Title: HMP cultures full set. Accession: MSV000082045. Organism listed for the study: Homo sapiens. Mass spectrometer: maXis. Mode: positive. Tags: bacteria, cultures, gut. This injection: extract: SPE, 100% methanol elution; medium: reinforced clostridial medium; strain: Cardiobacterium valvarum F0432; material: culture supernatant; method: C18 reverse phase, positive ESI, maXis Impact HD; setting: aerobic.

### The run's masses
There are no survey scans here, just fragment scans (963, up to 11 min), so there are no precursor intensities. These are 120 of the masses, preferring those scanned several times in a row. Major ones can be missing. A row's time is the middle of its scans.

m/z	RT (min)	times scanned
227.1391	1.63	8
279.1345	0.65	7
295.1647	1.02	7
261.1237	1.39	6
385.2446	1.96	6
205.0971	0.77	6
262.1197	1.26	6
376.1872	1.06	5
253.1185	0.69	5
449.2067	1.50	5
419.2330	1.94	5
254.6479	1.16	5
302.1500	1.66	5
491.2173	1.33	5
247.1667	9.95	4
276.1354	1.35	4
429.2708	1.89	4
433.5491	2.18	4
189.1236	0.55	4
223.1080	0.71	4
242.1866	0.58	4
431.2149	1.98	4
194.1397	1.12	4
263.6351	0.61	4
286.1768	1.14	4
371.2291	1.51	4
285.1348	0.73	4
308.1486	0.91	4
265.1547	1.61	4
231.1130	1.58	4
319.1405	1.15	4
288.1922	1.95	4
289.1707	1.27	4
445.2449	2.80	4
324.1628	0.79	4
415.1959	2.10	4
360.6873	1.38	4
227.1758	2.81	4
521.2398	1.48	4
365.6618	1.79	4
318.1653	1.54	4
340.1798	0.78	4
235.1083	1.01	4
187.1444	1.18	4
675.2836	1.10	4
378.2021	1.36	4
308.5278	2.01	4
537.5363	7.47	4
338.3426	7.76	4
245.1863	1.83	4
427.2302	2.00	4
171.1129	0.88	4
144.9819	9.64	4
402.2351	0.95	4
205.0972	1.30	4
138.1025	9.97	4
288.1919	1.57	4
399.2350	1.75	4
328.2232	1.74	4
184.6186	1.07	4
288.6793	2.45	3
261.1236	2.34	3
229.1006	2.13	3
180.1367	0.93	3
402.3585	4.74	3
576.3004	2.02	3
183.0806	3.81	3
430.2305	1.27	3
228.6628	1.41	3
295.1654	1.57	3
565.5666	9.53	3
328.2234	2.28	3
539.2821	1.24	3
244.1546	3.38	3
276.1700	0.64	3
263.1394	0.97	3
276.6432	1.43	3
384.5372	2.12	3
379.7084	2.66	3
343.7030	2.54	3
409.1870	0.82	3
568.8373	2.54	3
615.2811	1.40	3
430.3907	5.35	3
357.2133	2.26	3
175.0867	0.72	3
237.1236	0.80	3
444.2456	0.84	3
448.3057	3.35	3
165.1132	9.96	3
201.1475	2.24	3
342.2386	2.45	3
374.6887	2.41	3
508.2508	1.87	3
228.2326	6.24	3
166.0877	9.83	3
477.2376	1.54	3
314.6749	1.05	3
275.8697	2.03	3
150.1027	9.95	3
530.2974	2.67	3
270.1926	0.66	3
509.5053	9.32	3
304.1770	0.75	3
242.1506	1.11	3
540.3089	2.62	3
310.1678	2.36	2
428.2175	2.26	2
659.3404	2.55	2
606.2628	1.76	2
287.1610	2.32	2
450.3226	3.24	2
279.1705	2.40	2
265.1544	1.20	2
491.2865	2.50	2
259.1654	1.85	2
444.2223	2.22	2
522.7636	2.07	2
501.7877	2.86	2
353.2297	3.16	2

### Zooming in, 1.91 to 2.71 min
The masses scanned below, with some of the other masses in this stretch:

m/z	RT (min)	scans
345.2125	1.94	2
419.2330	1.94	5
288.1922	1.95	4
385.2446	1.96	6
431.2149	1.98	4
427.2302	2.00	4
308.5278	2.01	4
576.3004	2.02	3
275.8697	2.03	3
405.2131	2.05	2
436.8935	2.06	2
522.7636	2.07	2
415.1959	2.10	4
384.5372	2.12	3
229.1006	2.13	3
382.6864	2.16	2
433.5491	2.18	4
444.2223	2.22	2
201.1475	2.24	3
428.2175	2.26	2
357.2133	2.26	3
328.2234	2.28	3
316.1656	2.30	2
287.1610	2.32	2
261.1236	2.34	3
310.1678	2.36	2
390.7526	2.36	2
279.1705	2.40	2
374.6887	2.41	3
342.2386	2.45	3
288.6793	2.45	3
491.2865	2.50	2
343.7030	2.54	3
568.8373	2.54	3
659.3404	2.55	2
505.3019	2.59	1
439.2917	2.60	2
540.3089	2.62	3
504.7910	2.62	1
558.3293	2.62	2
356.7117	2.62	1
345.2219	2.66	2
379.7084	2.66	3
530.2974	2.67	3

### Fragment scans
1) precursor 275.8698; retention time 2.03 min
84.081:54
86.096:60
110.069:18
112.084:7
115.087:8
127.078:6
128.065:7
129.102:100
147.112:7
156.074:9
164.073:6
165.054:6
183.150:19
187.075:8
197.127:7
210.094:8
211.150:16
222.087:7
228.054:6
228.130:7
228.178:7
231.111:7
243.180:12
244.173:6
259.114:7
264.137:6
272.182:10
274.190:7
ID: No confident formula. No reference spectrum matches.

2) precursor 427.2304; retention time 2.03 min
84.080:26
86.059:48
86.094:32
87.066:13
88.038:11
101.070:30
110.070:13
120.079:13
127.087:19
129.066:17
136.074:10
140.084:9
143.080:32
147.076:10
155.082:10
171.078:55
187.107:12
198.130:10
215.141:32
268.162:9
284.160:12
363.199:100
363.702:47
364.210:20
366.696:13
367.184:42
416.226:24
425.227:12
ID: Small ions: 127.087 C6H11N2O+, 86.059 C4H8NO+, 84.080 C5H10N+. No confident formula. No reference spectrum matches.

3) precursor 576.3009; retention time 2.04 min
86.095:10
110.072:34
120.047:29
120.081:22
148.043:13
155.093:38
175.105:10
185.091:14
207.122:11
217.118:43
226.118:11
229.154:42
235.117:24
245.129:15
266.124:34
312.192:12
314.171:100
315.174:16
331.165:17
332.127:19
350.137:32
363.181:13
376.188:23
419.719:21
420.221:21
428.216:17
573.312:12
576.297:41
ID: Likely formula C28H41N5O8 ([M+H]+, ion C28H42N5O8+). A better scan would help confirm this.
Fragment ions: 110.072 = C5H8N3+ | 155.093 = C6H11N4O+ | 185.091 = C8H13N2O3+ | 217.118 = C9H17N2O4+ | 226.118 = C10H16N3O3+ | 229.154 = C11H21N2O3+ | 235.117 = C10H19O6+ | 245.129 = C14H17N2O2+ | 312.192 = C15H26N3O4+ | 314.171 = C14H24N3O5+ | 331.165 = C18H23N2O4+ | 332.127 = C18H20O6+• | 350.137 = C16H20N3O6+ | 363.181 = C20H27O6+ | 376.188 = C19H26N3O5+ | 576.297 = precursor

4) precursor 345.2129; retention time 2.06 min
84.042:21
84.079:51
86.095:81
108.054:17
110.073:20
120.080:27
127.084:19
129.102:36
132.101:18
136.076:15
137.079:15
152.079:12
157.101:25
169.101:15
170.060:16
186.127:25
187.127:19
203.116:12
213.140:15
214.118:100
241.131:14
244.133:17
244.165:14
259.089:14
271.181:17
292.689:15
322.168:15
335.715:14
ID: Likely formula C15H28N4O5 ([M+H]+, ion C15H29N4O5+). A better scan would help confirm this.
Fragment ions: 84.079 = C5H10N+ | 86.095 = C5H12N+ | 132.101 = C6H14NO2+ | 136.076 = C8H10NO+ | 157.101 = C12H13+ | 169.101 = C13H13+ | 170.060 = C11H8NO+ | 186.127 = C13H16N+ | 214.118 = C9H16N3O3+ | 241.131 = C12H19NO4+• | 244.133 = C13H16N4O+• | 244.165 = C11H22N3O3+

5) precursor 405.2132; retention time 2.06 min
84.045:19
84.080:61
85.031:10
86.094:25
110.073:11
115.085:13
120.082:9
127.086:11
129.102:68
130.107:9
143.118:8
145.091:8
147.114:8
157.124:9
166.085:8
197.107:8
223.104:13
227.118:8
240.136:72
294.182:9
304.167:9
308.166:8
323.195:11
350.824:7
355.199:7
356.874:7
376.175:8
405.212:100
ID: Ion formula probably C20H29N4O5+. A better scan would help confirm this.
Fragment ions: 84.045 = C4H6NO+ | 84.080 = C5H10N+ | 127.086 = C6H11N2O+ | 143.118 = C7H15N2O+ | 166.085 = C9H12NO2+ | 197.107 = C13H13N2+ | 223.104 = C6H15N4O5+ | 227.118 = C14H15N2O+ | 323.195 = C17H27N2O4+ | 355.199 = C16H27N4O5+ | 376.175 = C18H24N4O5+• | 405.212 = precursor

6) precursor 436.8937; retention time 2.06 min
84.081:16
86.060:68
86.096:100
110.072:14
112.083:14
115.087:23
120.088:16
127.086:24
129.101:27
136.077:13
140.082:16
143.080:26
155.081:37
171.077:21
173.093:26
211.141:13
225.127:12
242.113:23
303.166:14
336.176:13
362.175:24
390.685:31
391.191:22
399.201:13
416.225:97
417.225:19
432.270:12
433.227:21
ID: Small ions: 115.087 C5H11N2O+, 86.096 C5H12N+, 86.060 C4H8NO+, 84.081 C5H10N+. No confident formula. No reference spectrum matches.

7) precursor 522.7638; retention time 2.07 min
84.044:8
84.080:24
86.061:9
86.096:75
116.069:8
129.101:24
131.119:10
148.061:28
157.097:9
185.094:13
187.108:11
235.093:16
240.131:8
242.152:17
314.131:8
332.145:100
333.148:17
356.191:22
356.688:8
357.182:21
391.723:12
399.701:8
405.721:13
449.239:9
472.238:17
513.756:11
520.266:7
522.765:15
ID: Small ions: 86.096 C5H12N+, 86.061 C4H8NO+, 84.080 C5H10N+, 84.044 C4H6NO+. No confident formula. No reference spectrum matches.

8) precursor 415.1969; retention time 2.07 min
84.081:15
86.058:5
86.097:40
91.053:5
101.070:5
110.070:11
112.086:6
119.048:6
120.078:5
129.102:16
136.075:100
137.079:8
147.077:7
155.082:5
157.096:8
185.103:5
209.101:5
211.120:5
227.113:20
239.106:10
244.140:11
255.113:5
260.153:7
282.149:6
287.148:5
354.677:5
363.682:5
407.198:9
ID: Ion formula probably C21H27N4O5+. A better scan would help confirm this.
Fragment ions: 84.081 = C5H10N+ | 86.097 = C5H12N+ | 91.053 = C7H7+ | 101.070 = C4H9N2O+ | 112.086 = C5H10N3+ | 119.048 = C8H7O+ | 136.075 = C8H10NO+ | 147.077 = C5H11N2O3+ | 155.082 = C7H11N2O2+ | 157.096 = C7H13N2O2+ | 185.103 = C7H13N4O2+ | 211.120 = C9H15N4O2+ | 227.113 = C9H15N4O3+ | 239.106 = C16H15O2+ | 255.113 = C15H15N2O2+ | 282.149 = C18H20NO2+

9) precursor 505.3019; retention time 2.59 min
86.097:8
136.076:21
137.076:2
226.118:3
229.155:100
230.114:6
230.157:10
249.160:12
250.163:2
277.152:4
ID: [M+H]+ of C26H40N4O6; a weak lead is CCC(C)C(NC(=O)C1CCCN1C(=O)C(NC(=O)C(N)Cc1ccc(O)cc1)C(C)CC)C(=O)O or something close to it.
Possible structures for C26H40N4O6 [M+H]+ (probability): CCC(C)C(NC(=O)C1CCCN1C(=O)C(NC(=O)C(N)Cc1ccc(O)cc1)C(C)CC)C(=O)O, p=38% | CCC(C)C(NC(=O)C1CCCN1C(=O)C(CC(C)C)NC(=O)C(N)Cc1ccc(O)cc1)C(=O)O (in silico), p=3% | CCC(C)C(NC(=O)C(N)Cc1ccc(O)cc1)C(=O)N1CCCC1C(=O)NC(CC(C)C)C(=O)O (in silico), p=3% | other, p=56%
Fragment ions: 86.097 = C5H12N+ | 136.076 = C8H10NO+ | 229.155 = C11H21N2O3+ | 230.114 = C9H16N3O4+ | 249.160 = C14H21N2O2+

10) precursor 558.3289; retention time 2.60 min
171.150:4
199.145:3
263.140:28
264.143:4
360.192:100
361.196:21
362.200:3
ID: Likely CC(C)C(N)C(=O)NC(C(=O)N1CCCC1C(=O)N1CCCC1C(=O)NC(Cc1ccccc1)C(=O)O)C(C)C or a close isomer (C29H43N5O6, [M+H]+). Likely class: Polypeptides.
Fragment ions: 171.150 = C9H19N2O+ | 263.140 = C14H19N2O3+ | 360.192 = C19H26N3O4+

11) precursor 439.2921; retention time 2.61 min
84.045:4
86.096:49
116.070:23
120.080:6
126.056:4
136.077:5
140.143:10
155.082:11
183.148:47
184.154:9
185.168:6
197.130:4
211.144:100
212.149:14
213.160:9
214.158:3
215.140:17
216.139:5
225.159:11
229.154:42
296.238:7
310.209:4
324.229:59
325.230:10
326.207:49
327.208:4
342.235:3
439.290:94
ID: Likely formula C22H38N4O5 ([M+H]+, ion C22H39N4O5+). Likely class: Polypeptides.
Fragment ions: 84.045 = C4H6NO+ | 86.096 = C5H12N+ | 116.070 = C5H10NO2+ | 126.056 = C6H8NO2+ | 140.143 = C9H18N+ | 155.082 = C7H11N2O2+ | 183.148 = C10H19N2O+ | 211.144 = C11H19N2O2+ | 213.160 = C11H21N2O2+ | 215.140 = C10H19N2O3+ | 216.139 = C14H18NO+ | 225.159 = C12H21N2O2+ | 229.154 = C11H21N2O3+ | 296.238 = C21H30N+ | 324.229 = C17H30N3O3+ | 326.207 = C16H28N3O4+ | 439.290 = precursor

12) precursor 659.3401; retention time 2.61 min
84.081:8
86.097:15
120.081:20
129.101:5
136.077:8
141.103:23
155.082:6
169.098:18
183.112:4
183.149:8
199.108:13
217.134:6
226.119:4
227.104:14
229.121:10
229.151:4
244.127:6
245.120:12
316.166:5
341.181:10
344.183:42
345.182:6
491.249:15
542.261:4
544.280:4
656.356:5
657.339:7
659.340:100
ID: Likely formula C32H46N6O9 ([M+H]+, ion C32H47N6O9+). A better scan would help confirm this.
Possible structures for C32H46N6O9 [M+H]+ (probability): CC(N)C(=O)N1CCCC1C(=O)NC(Cc1ccccc1)C(=O)N1CCCC1C(=O)NC(CCC(=O)O)C(=O)NC(C(=O)O)C(C)C (in silico), p=18% | other, p=82%
Fragment ions: 84.081 = C5H10N+ | 86.097 = C5H12N+ | 136.077 = C8H10NO+ | 141.103 = C7H13N2O+ | 155.082 = C7H11N2O2+ | 169.098 = C8H13N2O2+ | 183.112 = C9H15N2O2+ | 183.149 = C10H19N2O+ | 199.108 = C9H15N2O3+ | 217.134 = C13H17N2O+ | 226.119 = C10H16N3O3+ | 229.121 = C15H17O2+ | 316.166 = C17H22N3O3+ | 542.261 = C27H36N5O7+ | 659.340 = precursor

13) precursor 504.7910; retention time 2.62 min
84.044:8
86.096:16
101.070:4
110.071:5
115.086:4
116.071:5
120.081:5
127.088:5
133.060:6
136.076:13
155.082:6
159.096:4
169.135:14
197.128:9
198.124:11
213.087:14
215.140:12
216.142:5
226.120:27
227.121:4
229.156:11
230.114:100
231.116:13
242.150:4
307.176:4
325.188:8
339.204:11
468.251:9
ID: Small ions: 136.076 C8H10NO+, 116.071 C5H10NO2+, 86.096 C5H12N+, 84.044 C4H6NO+. No confident formula. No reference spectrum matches.

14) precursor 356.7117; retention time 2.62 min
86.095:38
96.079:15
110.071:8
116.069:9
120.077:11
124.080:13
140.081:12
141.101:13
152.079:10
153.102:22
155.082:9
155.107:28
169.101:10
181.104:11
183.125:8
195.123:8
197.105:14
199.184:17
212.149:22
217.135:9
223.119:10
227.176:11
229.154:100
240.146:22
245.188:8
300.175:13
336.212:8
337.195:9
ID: Small ions: 116.069 C5H10NO2+, 86.095 C5H12N+. No confident formula. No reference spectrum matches.

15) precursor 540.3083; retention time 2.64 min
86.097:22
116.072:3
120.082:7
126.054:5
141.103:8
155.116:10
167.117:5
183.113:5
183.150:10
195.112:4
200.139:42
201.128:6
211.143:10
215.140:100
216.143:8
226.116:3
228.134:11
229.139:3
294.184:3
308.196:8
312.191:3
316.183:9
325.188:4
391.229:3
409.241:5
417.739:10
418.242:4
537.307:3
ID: Small ions: 141.103 C7H13N2O+, 86.097 C5H12N+. No confident formula. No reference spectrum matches.

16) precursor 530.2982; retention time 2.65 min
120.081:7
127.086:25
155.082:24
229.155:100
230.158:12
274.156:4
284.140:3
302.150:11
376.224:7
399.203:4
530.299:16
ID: Likely formula C27H39N5O6 ([M+H]+, ion C27H40N5O6+).
Possible structures for C27H39N5O6 [M+H]+ (probability): CCC(C)C(NC(=O)C1CCCN1C(=O)C(Cc1ccccc1)NC(=O)C1CCCN1C(=O)CN)C(=O)O, p=49% | CC(C)CC(NC(=O)C1CCCN1C(=O)C(Cc1ccccc1)NC(=O)C1CCCN1C(=O)CN)C(=O)O, p=21% | other, p=30%
Fragment ions: 127.086 = C6H11N2O+ | 155.082 = C7H11N2O2+ | 229.155 = C11H21N2O3+ | 302.150 = C16H20N3O3+ | 376.224 = C20H30N3O4+ | 399.203 = C21H27N4O4+ | 530.299 = precursor

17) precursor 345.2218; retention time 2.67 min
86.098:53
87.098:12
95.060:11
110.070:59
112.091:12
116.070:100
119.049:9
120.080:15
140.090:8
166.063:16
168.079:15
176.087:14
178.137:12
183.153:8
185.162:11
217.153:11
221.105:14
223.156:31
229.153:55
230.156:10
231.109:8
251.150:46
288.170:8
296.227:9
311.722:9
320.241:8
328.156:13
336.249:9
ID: Small ions: 116.070 C5H10NO2+, 95.060 C5H7N2+. No confident formula. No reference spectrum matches.

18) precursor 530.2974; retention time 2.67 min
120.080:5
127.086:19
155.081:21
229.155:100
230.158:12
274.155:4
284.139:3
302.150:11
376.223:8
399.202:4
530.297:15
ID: Likely formula C27H39N5O6 ([M+H]+, ion C27H40N5O6+).
Possible structures for C27H39N5O6 [M+H]+ (probability): CCC(C)C(NC(=O)C1CCCN1C(=O)C(Cc1ccccc1)NC(=O)C1CCCN1C(=O)CN)C(=O)O, p=49% | CC(C)CC(NC(=O)C1CCCN1C(=O)C(Cc1ccccc1)NC(=O)C1CCCN1C(=O)CN)C(=O)O, p=21% | other, p=30%
Fragment ions: 127.086 = C6H11N2O+ | 155.081 = C7H11N2O2+ | 229.155 = C11H21N2O3+ | 302.150 = C16H20N3O3+ | 376.223 = C20H30N3O4+ | 530.297 = precursor

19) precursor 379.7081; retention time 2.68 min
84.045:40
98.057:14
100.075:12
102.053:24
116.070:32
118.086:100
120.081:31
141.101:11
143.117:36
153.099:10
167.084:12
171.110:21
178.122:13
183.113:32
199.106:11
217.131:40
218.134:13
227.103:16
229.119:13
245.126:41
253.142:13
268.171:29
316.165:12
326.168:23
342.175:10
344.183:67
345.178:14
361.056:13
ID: Small ions: 118.086 C5H12NO2+, 116.070 C5H10NO2+, 84.045 C4H6NO+. No confident formula. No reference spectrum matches.

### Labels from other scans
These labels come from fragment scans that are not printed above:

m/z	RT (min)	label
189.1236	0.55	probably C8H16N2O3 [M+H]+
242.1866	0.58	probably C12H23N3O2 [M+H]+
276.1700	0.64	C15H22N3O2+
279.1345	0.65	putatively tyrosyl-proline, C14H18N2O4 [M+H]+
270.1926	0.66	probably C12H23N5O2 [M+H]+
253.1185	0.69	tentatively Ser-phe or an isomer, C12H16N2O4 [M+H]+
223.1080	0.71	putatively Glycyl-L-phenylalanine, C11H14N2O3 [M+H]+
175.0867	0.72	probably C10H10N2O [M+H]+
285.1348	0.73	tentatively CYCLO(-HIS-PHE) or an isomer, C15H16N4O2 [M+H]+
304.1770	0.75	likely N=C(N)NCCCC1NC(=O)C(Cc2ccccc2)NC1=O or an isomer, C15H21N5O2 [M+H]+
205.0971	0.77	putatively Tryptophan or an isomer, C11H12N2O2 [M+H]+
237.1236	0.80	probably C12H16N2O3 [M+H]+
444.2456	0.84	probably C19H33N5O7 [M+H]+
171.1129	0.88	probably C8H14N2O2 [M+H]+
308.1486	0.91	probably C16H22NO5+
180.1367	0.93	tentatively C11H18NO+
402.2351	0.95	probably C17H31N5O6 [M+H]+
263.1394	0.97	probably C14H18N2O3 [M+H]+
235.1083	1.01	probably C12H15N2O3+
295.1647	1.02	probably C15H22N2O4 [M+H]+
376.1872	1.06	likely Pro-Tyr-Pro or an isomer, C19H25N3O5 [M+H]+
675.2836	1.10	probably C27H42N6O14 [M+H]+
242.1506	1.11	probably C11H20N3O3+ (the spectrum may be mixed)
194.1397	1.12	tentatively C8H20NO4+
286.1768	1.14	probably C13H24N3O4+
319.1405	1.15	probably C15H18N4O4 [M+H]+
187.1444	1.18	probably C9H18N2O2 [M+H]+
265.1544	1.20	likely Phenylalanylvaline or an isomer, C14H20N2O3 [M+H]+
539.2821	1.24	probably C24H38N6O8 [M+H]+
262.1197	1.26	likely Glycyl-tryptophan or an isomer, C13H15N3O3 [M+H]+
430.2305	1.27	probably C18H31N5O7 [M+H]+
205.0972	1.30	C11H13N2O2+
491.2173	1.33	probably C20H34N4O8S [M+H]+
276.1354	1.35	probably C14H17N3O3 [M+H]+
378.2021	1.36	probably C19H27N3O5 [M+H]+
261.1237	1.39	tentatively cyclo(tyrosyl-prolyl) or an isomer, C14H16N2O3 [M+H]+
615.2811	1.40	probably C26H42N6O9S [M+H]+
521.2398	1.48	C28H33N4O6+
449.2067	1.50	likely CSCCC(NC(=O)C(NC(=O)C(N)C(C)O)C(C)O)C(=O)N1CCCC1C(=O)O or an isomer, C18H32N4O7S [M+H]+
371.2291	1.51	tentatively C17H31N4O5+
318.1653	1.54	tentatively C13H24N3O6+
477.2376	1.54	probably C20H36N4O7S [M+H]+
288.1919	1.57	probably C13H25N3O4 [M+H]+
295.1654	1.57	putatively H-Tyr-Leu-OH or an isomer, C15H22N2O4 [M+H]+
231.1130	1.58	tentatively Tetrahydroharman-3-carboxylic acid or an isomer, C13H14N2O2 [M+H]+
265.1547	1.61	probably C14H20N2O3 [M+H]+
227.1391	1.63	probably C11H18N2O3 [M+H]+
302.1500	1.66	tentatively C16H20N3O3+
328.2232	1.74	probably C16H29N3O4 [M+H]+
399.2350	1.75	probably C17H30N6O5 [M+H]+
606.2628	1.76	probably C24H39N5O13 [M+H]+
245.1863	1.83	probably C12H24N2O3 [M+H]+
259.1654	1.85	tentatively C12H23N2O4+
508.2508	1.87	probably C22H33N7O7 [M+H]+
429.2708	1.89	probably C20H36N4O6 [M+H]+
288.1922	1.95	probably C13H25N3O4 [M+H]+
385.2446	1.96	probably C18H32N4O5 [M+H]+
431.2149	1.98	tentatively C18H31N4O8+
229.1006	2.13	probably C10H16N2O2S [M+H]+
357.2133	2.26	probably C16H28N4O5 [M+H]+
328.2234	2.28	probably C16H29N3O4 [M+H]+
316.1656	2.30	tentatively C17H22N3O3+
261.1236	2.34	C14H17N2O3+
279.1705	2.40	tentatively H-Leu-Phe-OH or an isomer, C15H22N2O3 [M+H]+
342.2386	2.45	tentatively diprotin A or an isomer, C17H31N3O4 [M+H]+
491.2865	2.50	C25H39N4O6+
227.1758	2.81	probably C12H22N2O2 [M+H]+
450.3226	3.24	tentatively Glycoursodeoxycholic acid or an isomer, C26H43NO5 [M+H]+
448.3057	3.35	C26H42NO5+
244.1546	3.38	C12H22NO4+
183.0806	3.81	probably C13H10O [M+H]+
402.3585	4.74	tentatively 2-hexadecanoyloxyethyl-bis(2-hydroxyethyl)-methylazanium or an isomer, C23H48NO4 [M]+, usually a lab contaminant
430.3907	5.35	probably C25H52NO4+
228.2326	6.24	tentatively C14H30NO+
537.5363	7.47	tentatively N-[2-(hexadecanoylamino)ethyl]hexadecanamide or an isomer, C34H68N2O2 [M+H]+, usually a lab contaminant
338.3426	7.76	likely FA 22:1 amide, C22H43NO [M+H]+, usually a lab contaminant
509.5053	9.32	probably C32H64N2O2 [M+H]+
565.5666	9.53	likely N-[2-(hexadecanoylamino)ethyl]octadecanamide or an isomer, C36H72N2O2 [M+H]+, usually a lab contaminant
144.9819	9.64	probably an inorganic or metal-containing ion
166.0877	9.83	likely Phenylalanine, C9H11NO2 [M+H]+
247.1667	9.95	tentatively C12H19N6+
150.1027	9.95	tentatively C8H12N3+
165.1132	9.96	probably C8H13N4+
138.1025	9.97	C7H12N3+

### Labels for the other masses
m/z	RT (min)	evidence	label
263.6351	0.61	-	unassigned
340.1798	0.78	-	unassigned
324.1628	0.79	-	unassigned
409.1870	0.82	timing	probably [2M+H]+ of the molecule that gives 205.0971 (putatively Tryptophan or an isomer)
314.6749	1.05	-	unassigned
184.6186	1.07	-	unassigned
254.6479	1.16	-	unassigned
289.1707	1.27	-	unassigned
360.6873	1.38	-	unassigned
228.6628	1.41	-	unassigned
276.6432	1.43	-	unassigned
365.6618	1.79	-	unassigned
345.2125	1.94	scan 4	probably C15H28N4O5 [M+H]+
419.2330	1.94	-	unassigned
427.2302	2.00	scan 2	unassigned
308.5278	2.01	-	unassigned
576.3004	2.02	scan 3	probably C28H41N5O8 [M+H]+
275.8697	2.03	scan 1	unassigned
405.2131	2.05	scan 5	tentatively C20H29N4O5+
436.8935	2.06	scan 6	unassigned
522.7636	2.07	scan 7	unassigned
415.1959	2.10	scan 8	tentatively C21H27N4O5+
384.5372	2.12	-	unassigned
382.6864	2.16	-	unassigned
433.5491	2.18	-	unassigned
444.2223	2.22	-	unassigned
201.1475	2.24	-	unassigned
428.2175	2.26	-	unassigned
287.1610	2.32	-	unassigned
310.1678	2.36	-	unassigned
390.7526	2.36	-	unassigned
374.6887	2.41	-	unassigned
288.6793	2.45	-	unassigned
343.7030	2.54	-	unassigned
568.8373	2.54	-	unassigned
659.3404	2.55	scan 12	probably C32H46N6O9 [M+H]+
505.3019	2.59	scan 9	tentatively CCC(C)C(NC(=O)C1CCCN1C(=O)C(NC(=O)C(N)Cc1ccc(O)cc1)C(C)CC)C(=O)O or an isomer, C26H40N4O6 [M+H]+
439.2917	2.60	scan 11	probably C22H38N4O5 [M+H]+
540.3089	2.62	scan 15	unassigned
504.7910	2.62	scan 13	unassigned
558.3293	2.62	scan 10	likely CC(C)C(N)C(=O)NC(C(=O)N1CCCC1C(=O)N1CCCC1C(=O)NC(Cc1ccccc1)C(=O)O)C(C)C or an isomer, C29H43N5O6 [M+H]+
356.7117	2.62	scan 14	unassigned
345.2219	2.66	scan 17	unassigned
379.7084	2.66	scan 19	unassigned
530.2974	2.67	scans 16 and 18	probably C27H39N5O6 [M+H]+
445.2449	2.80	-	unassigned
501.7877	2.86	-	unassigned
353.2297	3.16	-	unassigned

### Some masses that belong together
- At 0.77 min, 2 masses probably come from one molecule, putatively Tryptophan or an isomer (C11H12N2O2): 205.0971 [M+H]+ and 409.1870 [2M+H]+.